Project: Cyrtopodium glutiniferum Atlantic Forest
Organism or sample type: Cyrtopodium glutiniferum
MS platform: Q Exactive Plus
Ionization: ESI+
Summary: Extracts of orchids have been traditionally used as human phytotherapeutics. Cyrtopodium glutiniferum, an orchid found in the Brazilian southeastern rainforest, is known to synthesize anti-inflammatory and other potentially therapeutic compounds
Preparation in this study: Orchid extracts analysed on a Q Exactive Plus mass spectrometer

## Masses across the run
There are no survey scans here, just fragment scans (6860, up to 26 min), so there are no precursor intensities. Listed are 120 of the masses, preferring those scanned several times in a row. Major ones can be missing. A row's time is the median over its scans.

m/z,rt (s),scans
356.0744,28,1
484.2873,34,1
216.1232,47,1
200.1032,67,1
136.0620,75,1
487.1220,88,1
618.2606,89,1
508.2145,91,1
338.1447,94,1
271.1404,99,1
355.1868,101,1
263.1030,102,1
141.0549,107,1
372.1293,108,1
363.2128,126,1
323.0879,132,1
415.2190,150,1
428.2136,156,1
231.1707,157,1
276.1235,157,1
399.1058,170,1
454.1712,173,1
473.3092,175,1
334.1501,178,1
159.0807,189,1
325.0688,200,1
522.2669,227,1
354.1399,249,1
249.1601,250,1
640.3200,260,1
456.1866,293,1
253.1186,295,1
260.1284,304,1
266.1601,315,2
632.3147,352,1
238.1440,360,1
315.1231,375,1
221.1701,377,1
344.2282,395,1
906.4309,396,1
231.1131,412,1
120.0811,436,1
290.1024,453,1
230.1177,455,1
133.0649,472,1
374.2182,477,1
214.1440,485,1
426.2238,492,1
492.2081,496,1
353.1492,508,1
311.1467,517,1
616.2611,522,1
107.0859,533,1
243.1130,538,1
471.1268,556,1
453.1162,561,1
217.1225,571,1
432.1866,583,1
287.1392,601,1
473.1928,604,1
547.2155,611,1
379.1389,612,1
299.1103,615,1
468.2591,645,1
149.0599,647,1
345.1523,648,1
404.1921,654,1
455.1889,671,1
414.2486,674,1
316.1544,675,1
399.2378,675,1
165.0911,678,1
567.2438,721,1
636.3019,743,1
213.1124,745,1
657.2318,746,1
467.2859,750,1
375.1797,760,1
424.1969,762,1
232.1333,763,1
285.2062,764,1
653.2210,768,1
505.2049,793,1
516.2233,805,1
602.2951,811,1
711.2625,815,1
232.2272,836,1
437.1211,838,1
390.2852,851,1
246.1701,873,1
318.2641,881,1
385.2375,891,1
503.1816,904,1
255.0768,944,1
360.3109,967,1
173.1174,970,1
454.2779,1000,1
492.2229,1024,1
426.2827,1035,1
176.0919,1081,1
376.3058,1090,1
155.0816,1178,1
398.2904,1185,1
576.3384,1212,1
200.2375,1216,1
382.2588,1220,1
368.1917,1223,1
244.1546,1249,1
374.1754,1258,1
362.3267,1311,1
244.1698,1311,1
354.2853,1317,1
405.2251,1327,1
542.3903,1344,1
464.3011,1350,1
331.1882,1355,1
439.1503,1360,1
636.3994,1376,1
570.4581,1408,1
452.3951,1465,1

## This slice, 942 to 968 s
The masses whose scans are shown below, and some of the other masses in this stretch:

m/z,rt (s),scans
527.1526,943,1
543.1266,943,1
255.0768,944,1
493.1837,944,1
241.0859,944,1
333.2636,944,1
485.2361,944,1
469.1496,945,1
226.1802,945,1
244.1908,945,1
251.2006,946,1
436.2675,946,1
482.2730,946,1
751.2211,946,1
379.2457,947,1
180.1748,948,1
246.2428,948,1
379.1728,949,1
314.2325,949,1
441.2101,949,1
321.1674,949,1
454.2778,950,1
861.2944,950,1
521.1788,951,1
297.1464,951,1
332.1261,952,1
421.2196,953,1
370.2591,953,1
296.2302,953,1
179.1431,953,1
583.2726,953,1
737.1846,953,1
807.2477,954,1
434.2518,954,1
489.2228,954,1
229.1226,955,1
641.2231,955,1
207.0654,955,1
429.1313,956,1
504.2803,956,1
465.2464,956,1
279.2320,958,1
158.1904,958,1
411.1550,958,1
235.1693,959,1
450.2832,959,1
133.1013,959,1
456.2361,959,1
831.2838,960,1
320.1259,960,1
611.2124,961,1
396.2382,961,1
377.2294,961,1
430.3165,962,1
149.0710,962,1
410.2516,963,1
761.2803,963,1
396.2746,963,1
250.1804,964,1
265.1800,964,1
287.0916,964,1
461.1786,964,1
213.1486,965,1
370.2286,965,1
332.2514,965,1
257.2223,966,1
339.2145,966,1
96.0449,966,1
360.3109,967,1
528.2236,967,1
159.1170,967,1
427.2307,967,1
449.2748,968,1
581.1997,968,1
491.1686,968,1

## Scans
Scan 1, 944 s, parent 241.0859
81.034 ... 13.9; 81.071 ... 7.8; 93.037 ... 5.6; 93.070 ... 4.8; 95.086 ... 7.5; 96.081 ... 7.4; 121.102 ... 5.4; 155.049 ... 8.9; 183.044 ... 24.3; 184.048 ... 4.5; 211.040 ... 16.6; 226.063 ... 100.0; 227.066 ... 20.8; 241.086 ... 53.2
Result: Ion formula probably C15H13O3+. May be an in-source fragment. (p = 0.56).
Fragment ions:
- 81.034 C5H5O+
- 93.070 C7H9+
- 155.049 C11H7O+ loss of C4H6O2
- 183.044 C12H7O2+ loss of C3H6O
- 211.040 C13H7O3+ loss of C2H6
- 226.063 C14H10O3+•
- 241.086 C15H13O3+ precursor

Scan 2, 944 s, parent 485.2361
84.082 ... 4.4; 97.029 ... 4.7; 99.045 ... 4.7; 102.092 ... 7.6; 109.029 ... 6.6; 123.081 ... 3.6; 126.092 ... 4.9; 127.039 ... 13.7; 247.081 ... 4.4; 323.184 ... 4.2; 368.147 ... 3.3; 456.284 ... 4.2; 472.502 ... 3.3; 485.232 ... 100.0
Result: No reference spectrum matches. Formula: undetermined. Precursor loses C6H10O5 to 323.184. By mass alone: 127.039 C6H7O3+, 126.092 C7H12NO+, 123.081 C8H11O+, 109.029 C6H5O2+, 102.092 C5H12NO+, 99.045 C5H7O2+, 97.029 C5H5O2+, 84.082 C5H10N+.

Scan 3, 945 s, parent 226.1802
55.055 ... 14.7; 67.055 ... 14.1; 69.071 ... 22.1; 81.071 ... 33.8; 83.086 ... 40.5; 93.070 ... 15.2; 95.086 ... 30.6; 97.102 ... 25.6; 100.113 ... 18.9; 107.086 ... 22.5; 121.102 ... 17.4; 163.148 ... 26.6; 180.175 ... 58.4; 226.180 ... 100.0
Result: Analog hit: FA 13:1;O2 | [M+H-H2O]+ | delta -0.9840 | +HN -O. 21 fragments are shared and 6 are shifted. That gives C13H24NO2+. Likely change: O replaced by NH (such as acid to amide). The formula is firmer than the structure.
Fragment ions:
- 55.055 C4H7+
- 67.055 C5H7+
- 69.071 C5H9+
- 81.071 C6H9+
- 83.086 C6H11+
- 93.070 C7H9+
- 95.086 C7H11+
- 97.102 C7H13+
- 107.086 C8H11+
- 121.102 C9H13+
- 163.148 C12H19+ loss of CH5NO2
- 180.175 C12H22N+ loss of CH2O2
- 226.180 C13H24NO2+ precursor

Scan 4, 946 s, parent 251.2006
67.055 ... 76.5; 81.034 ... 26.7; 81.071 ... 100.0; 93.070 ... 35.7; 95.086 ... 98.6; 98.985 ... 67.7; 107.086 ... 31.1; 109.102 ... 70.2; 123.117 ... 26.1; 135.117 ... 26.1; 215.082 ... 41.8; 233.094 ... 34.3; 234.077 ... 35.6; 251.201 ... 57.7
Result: Ion formula C16H27O2+; adduct and structure open. (p = 1.00).
Fragment ions:
- 67.055 C5H7+
- 81.034 C5H5O+
- 81.071 C6H9+
- 93.070 C7H9+
- 95.086 C7H11+
- 107.086 C8H11+
- 109.102 C8H13+
- 123.117 C9H15+
- 135.117 C10H15+
- 251.201 C16H27O2+ precursor

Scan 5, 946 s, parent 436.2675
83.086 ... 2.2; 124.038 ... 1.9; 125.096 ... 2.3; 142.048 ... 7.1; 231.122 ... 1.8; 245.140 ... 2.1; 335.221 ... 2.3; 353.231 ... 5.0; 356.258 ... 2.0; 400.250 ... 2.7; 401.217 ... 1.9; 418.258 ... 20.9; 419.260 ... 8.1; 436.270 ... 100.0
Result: Ion C22H39NNaO6+, likely [M+Na]+ of C22H39NO6; structure open. (p = 0.99).
Fragment ions:
- 83.086 C6H11+
- 124.038 C4H7NNaO2+
- 125.096 C8H13O+
- 142.048 C4H9NNaO3+
- 245.140 C12H21O5+
- 335.221 C18H32NaO4+
- 353.231 C18H34NaO5+ loss of C4H5NO
- 356.258 C21H35NNaO2+ loss of CH4O4
- 418.258 C22H37NNaO5+ loss of H2O
- 436.270 C22H39NNaO6+ precursor

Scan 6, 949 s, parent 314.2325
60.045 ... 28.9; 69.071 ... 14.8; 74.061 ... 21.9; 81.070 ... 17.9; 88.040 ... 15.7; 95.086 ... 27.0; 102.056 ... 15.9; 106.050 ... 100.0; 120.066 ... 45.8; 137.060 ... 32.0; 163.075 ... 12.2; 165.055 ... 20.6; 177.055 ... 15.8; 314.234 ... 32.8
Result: Ion formula C17H32NO4+; adduct and structure open. (p = 1.00).
Fragment ions:
- 60.045 C2H6NO+
- 69.071 C5H9+
- 74.061 C3H8NO+
- 81.070 C6H9+
- 88.040 C3H6NO2+
- 95.086 C7H11+
- 102.056 C4H8NO2+
- 106.050 C3H8NO3+
- 120.066 C4H10NO3+
- 137.060 C8H9O2+
- 163.075 C10H11O2+
- 165.055 C9H9O3+
- 314.234 C17H32NO4+ precursor

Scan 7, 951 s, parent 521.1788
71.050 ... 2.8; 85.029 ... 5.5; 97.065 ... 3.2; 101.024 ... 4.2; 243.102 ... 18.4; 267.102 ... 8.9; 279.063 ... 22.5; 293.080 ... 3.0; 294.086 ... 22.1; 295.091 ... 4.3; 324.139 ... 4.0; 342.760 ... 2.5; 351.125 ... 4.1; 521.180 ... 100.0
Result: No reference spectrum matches. Formula: undetermined. By mass alone: 101.024 C4H5O3+, 97.065 C6H9O+, 85.029 C4H5O2+, 71.050 C4H7O+.

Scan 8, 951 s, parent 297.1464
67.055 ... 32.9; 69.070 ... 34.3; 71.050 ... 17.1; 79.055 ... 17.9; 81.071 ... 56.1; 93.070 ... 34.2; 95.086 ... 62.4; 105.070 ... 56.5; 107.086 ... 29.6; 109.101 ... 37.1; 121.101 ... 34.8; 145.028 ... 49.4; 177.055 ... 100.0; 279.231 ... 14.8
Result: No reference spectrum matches. Formula: undetermined. By mass alone: 121.101 C9H13+, 109.101 C8H13+, 107.086 C8H11+, 105.070 C8H9+, 95.086 C7H11+, 93.070 C7H9+, 81.071 C6H9+, 79.055 C6H7+, 71.050 C4H7O+, 69.070 C5H9+, 67.055 C5H7+.

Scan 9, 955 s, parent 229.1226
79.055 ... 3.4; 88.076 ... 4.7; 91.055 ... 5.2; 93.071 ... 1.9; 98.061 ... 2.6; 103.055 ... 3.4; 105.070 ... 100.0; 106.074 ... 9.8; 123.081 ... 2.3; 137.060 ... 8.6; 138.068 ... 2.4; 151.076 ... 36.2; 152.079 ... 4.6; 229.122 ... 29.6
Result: Ion formula C15H17O2+; adduct and structure open. (p = 0.99).
Fragment ions:
- 91.055 C7H7+
- 105.070 C8H9+
- 137.060 C8H9O2+ loss of C7H8
- 151.076 C9H11O2+ loss of C6H6
- 229.122 C15H17O2+ precursor

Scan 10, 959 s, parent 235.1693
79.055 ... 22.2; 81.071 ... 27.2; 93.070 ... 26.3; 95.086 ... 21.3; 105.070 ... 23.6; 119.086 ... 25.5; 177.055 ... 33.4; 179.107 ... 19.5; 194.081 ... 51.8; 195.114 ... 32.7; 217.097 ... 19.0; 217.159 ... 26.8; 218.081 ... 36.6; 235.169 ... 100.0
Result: Ion formula C15H23O2+; adduct and structure open. (p = 1.00).
Fragment ions:
- 79.055 C6H7+
- 81.071 C6H9+
- 93.070 C7H9+
- 95.086 C7H11+
- 105.070 C8H9+
- 119.086 C9H11+
- 179.107 C11H15O2+ loss of C4H8
- 217.159 C15H21O+ loss of H2O
- 235.169 C15H23O2+ precursor

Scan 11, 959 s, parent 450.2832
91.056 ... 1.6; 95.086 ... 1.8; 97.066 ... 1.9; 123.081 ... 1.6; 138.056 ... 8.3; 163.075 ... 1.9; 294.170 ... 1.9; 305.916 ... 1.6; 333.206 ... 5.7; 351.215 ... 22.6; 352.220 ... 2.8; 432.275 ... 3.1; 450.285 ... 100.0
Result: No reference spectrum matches. Formula: undetermined. Precursor loses H2O to 432.275. By mass alone: 138.056 C7H8NO2+, 123.081 C8H11O+, 97.066 C6H9O+, 95.086 C7H11+.

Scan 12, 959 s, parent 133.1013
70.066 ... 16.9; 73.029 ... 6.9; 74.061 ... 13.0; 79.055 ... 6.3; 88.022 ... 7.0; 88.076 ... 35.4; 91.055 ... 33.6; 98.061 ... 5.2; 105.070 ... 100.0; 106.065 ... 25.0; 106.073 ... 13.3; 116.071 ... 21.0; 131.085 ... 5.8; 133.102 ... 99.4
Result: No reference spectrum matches. Formula: undetermined. Precursor loses C2H4 to 105.070, C3H6 to 91.055. By mass alone: 105.070 C8H9+, 91.055 C7H7+, 79.055 C6H7+.

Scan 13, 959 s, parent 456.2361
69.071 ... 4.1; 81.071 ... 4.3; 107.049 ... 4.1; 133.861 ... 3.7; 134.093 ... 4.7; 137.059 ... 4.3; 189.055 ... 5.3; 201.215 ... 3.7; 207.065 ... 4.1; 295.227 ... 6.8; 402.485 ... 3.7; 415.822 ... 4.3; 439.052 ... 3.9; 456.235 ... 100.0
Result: Ion formula C21H39KNO7+; adduct and structure open. This ion alone may not settle the call.

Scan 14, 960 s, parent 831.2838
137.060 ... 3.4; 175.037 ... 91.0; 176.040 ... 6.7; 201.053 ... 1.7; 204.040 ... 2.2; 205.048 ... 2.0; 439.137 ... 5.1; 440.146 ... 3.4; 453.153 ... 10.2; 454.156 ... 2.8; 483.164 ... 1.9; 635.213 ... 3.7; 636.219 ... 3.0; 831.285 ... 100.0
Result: Ion C42H48NaO16+, likely [M+Na]+ of C42H48O16; structure open. (p = 0.82).
Chance of each structure for C42H48O16 [M+Na]+:
- COc1cc(C(=O)C(CO)Oc2c(OC)cc(C3OCC4C(c5cc(OC)c(OC(CO)C(O)c6ccc(O)c(OC)c6)c(OC)c5)OCC34)cc2OC)ccc1O (in silico) 0.07
- COc1cc(C(=O)C(CO)Oc2ccc(C(O)C(CO)Oc3c(OC)cc(C4OCC5C(c6cc(OC)c(O)c(OC)c6)OCC45)cc3OC)cc2OC)ccc1O (in silico) 0.03
- COc1cc(C(=O)C(CO)Oc2c(OC)cc(C3OCC4C(c5cc(OC)c(OC(CO)C(O)c6cccc(O)c6OC)c(OC)c5)OCC34)cc2OC)ccc1O (in silico) 0.03
- something else 0.87
Fragment ions:
- 175.037 C8H8NaO3+
- 453.153 C23H26NaO8+
- 831.285 C42H48NaO16+ precursor

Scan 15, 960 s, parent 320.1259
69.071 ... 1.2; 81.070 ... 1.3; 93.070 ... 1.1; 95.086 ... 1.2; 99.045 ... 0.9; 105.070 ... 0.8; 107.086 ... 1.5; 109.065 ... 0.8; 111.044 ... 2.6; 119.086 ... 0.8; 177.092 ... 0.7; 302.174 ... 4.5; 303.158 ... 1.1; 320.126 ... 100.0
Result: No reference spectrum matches. Formula: undetermined. By mass alone: 119.086 C9H11+, 111.044 C6H7O2+, 109.065 C7H9O+, 107.086 C8H11+, 105.070 C8H9+, 99.045 C5H7O2+, 95.086 C7H11+, 93.070 C7H9+, 81.070 C6H9+, 69.071 C5H9+.

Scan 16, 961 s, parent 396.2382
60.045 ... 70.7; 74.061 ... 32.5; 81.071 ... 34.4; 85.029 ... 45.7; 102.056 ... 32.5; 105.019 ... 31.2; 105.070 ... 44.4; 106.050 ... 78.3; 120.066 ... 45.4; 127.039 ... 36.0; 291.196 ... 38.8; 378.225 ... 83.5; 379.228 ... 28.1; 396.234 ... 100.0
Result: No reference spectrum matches. Formula: undetermined. By mass alone: 127.039 C6H7O3+, 120.066 C4H10NO3+, 106.050 C3H8NO3+, 105.070 C8H9+, 105.019 C3H5O4+, 102.056 C4H8NO2+, 85.029 C4H5O2+, 81.071 C6H9+, 74.061 C3H8NO+.

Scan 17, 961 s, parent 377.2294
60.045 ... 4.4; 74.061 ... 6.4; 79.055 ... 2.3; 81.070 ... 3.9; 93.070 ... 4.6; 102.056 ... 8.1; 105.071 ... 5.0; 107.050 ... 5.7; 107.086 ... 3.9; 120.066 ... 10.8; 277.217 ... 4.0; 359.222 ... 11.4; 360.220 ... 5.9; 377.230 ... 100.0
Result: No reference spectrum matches. Formula: undetermined. By mass alone: 120.066 C4H10NO3+, 107.086 C8H11+, 107.050 C7H7O+, 105.071 C8H9+, 102.056 C4H8NO2+, 93.070 C7H9+, 81.070 C6H9+, 79.055 C6H7+, 74.061 C3H8NO+.

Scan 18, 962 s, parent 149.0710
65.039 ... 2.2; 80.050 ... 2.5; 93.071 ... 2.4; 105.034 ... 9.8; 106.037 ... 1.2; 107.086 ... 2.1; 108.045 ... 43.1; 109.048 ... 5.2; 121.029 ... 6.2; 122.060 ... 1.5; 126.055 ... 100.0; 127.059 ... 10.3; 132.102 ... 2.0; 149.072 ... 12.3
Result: Ion formula probably C8H9N2O+. Much of the strong signal is not assigned to this ion.

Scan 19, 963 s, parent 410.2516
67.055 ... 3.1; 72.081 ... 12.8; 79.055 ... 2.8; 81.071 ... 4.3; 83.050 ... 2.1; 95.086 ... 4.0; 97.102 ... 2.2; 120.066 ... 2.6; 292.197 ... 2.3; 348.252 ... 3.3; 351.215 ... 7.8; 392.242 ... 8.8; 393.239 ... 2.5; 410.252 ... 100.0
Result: Ion formula probably C20H37NNaO6+. (p = 0.73).
Fragment ions:
- 67.055 C5H7+
- 72.081 C4H10N+
- 79.055 C6H7+
- 81.071 C6H9+
- 83.050 C5H7O+
- 95.086 C7H11+
- 97.102 C7H13+
- 120.066 C4H10NO3+
- 348.252 C19H35NNaO3+ loss of CH2O3
- 351.215 C18H32NaO5+ loss of C2H5NO
- 392.242 C20H35NNaO5+ loss of H2O
- 410.252 C20H37NNaO6+ precursor

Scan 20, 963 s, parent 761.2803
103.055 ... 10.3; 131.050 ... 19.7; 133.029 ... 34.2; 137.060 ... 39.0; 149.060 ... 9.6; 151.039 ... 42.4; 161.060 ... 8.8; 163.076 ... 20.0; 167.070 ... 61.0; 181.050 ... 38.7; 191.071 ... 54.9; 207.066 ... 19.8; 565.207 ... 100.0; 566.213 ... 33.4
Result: Ion formula probably C41H45O14+. (p = 0.61).
Fragment ions:
- 103.055 C8H7+
- 131.050 C9H7O+
- 133.029 C8H5O2+
- 137.060 C8H9O2+
- 149.060 C9H9O2+
- 151.039 C8H7O3+
- 161.060 C10H9O2+
- 163.076 C10H11O2+
- 167.070 C9H11O3+
- 181.050 C9H9O4+
- 191.071 C11H11O3+
- 207.066 C11H11O4+

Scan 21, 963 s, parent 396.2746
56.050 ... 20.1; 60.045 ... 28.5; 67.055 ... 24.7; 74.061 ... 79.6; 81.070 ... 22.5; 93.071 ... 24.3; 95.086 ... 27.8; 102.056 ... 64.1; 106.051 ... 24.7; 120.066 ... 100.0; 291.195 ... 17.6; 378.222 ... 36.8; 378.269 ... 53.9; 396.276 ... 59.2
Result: Ion C22H38NO5+, likely [M+H]+ of C22H37NO5; structure open. (p = 0.91).
Fragment ions:
- 56.050 C3H6N+
- 60.045 C2H6NO+
- 67.055 C5H7+
- 74.061 C3H8NO+
- 81.070 C6H9+
- 93.071 C7H9+
- 95.086 C7H11+
- 102.056 C4H8NO2+
- 106.051 C3H8NO3+
- 120.066 C4H10NO3+
- 396.276 C22H38NO5+ precursor

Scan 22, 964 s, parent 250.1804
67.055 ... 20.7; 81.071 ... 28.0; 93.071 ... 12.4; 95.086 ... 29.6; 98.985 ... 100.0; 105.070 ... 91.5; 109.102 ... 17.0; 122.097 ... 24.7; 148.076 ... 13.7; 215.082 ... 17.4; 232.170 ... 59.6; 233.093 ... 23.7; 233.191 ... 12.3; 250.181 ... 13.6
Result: Ion C15H24NO2+, likely [M+H]+ of C15H23NO2; structure open. (p = 0.82).
Fragment ions:
- 67.055 C5H7+
- 81.071 C6H9+
- 93.071 C7H9+
- 95.086 C7H11+
- 105.070 C8H9+
- 109.102 C8H13+
- 122.097 C8H12N+
- 148.076 C9H10NO+
- 232.170 C15H22NO+ loss of H2O
- 250.181 C15H24NO2+ precursor

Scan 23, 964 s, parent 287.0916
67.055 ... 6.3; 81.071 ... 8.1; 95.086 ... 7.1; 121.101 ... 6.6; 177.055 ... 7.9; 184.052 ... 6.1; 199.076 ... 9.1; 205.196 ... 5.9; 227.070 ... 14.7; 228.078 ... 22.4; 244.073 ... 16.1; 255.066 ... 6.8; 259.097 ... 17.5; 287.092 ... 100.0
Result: Ion C16H15O5+, likely [M+H]+ of C16H14O5; structure open. (p = 0.88).
Fragment ions:
- 67.055 C5H7+
- 81.071 C6H9+
- 177.055 C10H9O3+
- 184.052 C12H8O2+•
- 199.076 C13H11O2+ loss of C3H4O3
- 227.070 C14H11O3+ loss of C2H4O2
- 244.073 C14H12O4+•
- 255.066 C15H11O4+ loss of CH4O
- 259.097 C15H15O4+ loss of CO
- 287.092 C16H15O5+ precursor

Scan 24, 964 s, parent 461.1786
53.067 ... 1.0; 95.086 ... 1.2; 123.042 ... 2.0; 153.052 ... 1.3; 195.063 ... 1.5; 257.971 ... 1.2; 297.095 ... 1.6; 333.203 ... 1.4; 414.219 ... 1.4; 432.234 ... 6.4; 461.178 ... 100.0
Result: Ion formula probably C22H30NaO9+.

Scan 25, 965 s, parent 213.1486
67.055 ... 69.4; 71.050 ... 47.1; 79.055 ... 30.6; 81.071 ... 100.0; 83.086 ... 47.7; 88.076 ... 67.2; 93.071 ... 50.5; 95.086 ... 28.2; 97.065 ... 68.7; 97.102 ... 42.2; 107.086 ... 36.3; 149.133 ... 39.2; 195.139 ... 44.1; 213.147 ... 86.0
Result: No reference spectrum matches. Formula: undetermined. Precursor loses H2O to 195.139, CH2O2 + H2O to 149.133. By mass alone: 149.133 C11H17+, 107.086 C8H11+, 97.102 C7H13+, 97.065 C6H9O+, 95.086 C7H11+, 93.071 C7H9+, 83.086 C6H11+, 81.071 C6H9+, 79.055 C6H7+, 71.050 C4H7O+, 67.055 C5H7+.

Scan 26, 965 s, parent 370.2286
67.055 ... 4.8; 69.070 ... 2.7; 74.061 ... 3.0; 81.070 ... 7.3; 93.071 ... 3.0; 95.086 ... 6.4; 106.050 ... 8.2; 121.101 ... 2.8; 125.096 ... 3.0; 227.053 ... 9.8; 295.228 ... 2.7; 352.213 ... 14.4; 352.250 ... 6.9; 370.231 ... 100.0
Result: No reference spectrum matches. Formula: undetermined. By mass alone: 125.096 C8H13O+, 106.050 C3H8NO3+, 95.086 C7H11+, 93.071 C7H9+, 81.070 C6H9+, 74.061 C3H8NO+, 69.070 C5H9+, 67.055 C5H7+.

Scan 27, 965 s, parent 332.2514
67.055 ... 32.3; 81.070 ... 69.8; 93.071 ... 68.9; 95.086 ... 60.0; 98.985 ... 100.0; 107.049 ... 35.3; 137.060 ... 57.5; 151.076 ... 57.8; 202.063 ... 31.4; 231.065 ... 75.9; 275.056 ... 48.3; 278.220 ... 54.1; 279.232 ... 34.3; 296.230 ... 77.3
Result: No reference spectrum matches. Formula: undetermined. Precursor loses 2 H2O to 296.230, 3 H2O to 278.220. By mass alone: 107.049 C7H7O+, 95.086 C7H11+, 93.071 C7H9+, 81.070 C6H9+, 67.055 C5H7+.

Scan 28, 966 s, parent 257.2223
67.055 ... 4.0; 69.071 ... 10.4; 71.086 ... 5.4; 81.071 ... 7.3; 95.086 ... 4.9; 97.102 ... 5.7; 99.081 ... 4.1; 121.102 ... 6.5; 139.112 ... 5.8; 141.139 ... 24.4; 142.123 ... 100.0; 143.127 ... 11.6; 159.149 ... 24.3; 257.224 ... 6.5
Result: Ion C14H29N2O2+, likely [M+H]+ of C14H28N2O2; structure open. (p = 0.82).
Chance of each structure for C14H28N2O2 [M+H]+:
- N-[2-(hexanoylamino)ethyl]hexanamide, CCCCCC(=O)NCCNC(=O)CCCCC 0.41
- something else 0.59
Fragment ions:
- 67.055 C5H7+
- 69.071 C5H9+
- 71.086 C5H11+
- 81.071 C6H9+
- 95.086 C7H11+
- 97.102 C7H13+
- 99.081 C6H11O+
- 121.102 C9H13+
- 139.112 C9H15O+
- 141.139 C8H17N2+
- 142.123 C8H16NO+
- 159.149 C8H19N2O+ loss of C6H10O
- 257.224 C14H29N2O2+ precursor

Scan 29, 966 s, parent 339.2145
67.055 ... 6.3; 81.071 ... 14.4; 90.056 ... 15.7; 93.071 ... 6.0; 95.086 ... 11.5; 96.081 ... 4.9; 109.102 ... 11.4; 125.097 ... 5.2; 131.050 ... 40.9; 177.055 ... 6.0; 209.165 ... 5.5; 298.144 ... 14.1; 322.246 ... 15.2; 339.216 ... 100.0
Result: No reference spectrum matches. Formula: undetermined. By mass alone: 125.097 C8H13O+, 109.102 C8H13+, 96.081 C6H10N+, 95.086 C7H11+, 93.071 C7H9+, 90.056 C3H8NO2+, 81.071 C6H9+, 67.055 C5H7+.

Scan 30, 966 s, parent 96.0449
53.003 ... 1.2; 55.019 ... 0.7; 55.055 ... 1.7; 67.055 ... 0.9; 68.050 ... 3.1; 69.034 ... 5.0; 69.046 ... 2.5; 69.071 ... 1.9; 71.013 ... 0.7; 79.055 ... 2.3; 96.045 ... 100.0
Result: Ion formula probably C5H6NO+. (p = 0.57).
Fragment ions:
- 53.003 C3HO+ loss of C2H5N
- 55.019 C3H3O+ loss of C2H3N
- 68.050 C4H6N+ loss of CO
- 69.034 C4H5O+ loss of HCN
- 96.045 C5H6NO+ precursor

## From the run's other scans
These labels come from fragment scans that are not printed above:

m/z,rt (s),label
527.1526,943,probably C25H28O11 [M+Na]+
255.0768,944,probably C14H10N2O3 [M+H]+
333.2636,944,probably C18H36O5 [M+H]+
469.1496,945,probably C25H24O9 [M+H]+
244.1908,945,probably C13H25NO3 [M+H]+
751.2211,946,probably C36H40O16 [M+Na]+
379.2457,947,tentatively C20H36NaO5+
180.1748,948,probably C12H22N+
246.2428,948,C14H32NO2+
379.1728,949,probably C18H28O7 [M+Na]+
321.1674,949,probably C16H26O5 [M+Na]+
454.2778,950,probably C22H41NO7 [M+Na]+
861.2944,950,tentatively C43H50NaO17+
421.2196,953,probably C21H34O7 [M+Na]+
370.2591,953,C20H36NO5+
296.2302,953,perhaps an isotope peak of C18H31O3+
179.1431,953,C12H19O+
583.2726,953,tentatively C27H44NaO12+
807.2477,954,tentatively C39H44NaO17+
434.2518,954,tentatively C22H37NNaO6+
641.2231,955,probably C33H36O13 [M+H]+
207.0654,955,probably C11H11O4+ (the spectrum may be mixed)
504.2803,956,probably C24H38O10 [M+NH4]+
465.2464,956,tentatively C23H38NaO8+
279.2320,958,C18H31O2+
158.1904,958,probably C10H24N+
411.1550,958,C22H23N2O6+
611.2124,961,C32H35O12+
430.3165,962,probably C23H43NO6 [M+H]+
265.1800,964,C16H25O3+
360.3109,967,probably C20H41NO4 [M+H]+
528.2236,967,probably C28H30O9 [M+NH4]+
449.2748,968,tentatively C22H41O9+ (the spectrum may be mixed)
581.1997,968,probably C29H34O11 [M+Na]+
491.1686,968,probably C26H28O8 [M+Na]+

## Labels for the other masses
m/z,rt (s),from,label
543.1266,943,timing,probably [M+K]+ of the molecule that gives 527.1526 (C25H28O11)
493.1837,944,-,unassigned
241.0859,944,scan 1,tentatively C15H13O3+
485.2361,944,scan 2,unassigned
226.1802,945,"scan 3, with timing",probably [M+H-H2O]+ of the molecule that gives 244.1908 (C13H25NO3)
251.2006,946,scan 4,C16H27O2+
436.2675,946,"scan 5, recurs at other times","probably C22H39NO6 [M+Na]+ (perhaps background, or a peak's tail)"
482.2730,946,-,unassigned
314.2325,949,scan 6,C17H32NO4+
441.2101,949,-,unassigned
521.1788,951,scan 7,unassigned
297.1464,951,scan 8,unassigned
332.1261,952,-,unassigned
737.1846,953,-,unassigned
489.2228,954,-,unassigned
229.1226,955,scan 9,C15H17O2+
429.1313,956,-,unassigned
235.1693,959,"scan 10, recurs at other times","C15H23O2+ (perhaps background, or a peak's tail)"
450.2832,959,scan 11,unassigned
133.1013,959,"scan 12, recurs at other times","unassigned (perhaps background, or a peak's tail)"
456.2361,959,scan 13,probably C21H39KNO7+
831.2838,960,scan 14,probably C42H48O16 [M+Na]+
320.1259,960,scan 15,unassigned
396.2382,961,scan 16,unassigned
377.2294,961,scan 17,unassigned
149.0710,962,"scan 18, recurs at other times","tentatively C8H9N2O+ (the spectrum may be mixed) (perhaps background, or a peak's tail)"
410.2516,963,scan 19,tentatively C20H37NNaO6+
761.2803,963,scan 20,tentatively C41H45O14+
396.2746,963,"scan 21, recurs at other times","probably C22H37NO5 [M+H]+ (perhaps background, or a peak's tail)"
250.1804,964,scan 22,probably C15H23NO2 [M+H]+
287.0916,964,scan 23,probably C16H14O5 [M+H]+
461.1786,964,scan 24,tentatively C22H30NaO9+
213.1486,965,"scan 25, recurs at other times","unassigned (perhaps background, or a peak's tail)"
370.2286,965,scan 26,unassigned
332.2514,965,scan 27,unassigned
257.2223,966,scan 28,probably C14H28N2O2 [M+H]+
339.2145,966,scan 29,unassigned
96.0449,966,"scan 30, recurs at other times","tentatively C5H6NO+ (perhaps background, or a peak's tail)"
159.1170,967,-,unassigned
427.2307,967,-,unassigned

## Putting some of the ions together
- At 943 s, 2 masses probably come from one molecule, C25H28O11: 527.1526 [M+Na]+ and 543.1266 [M+K]+.
- At 945 s, 2 masses probably come from one molecule, C13H25NO3: 244.1908 [M+H]+ and 226.1802 [M+H-H2O]+.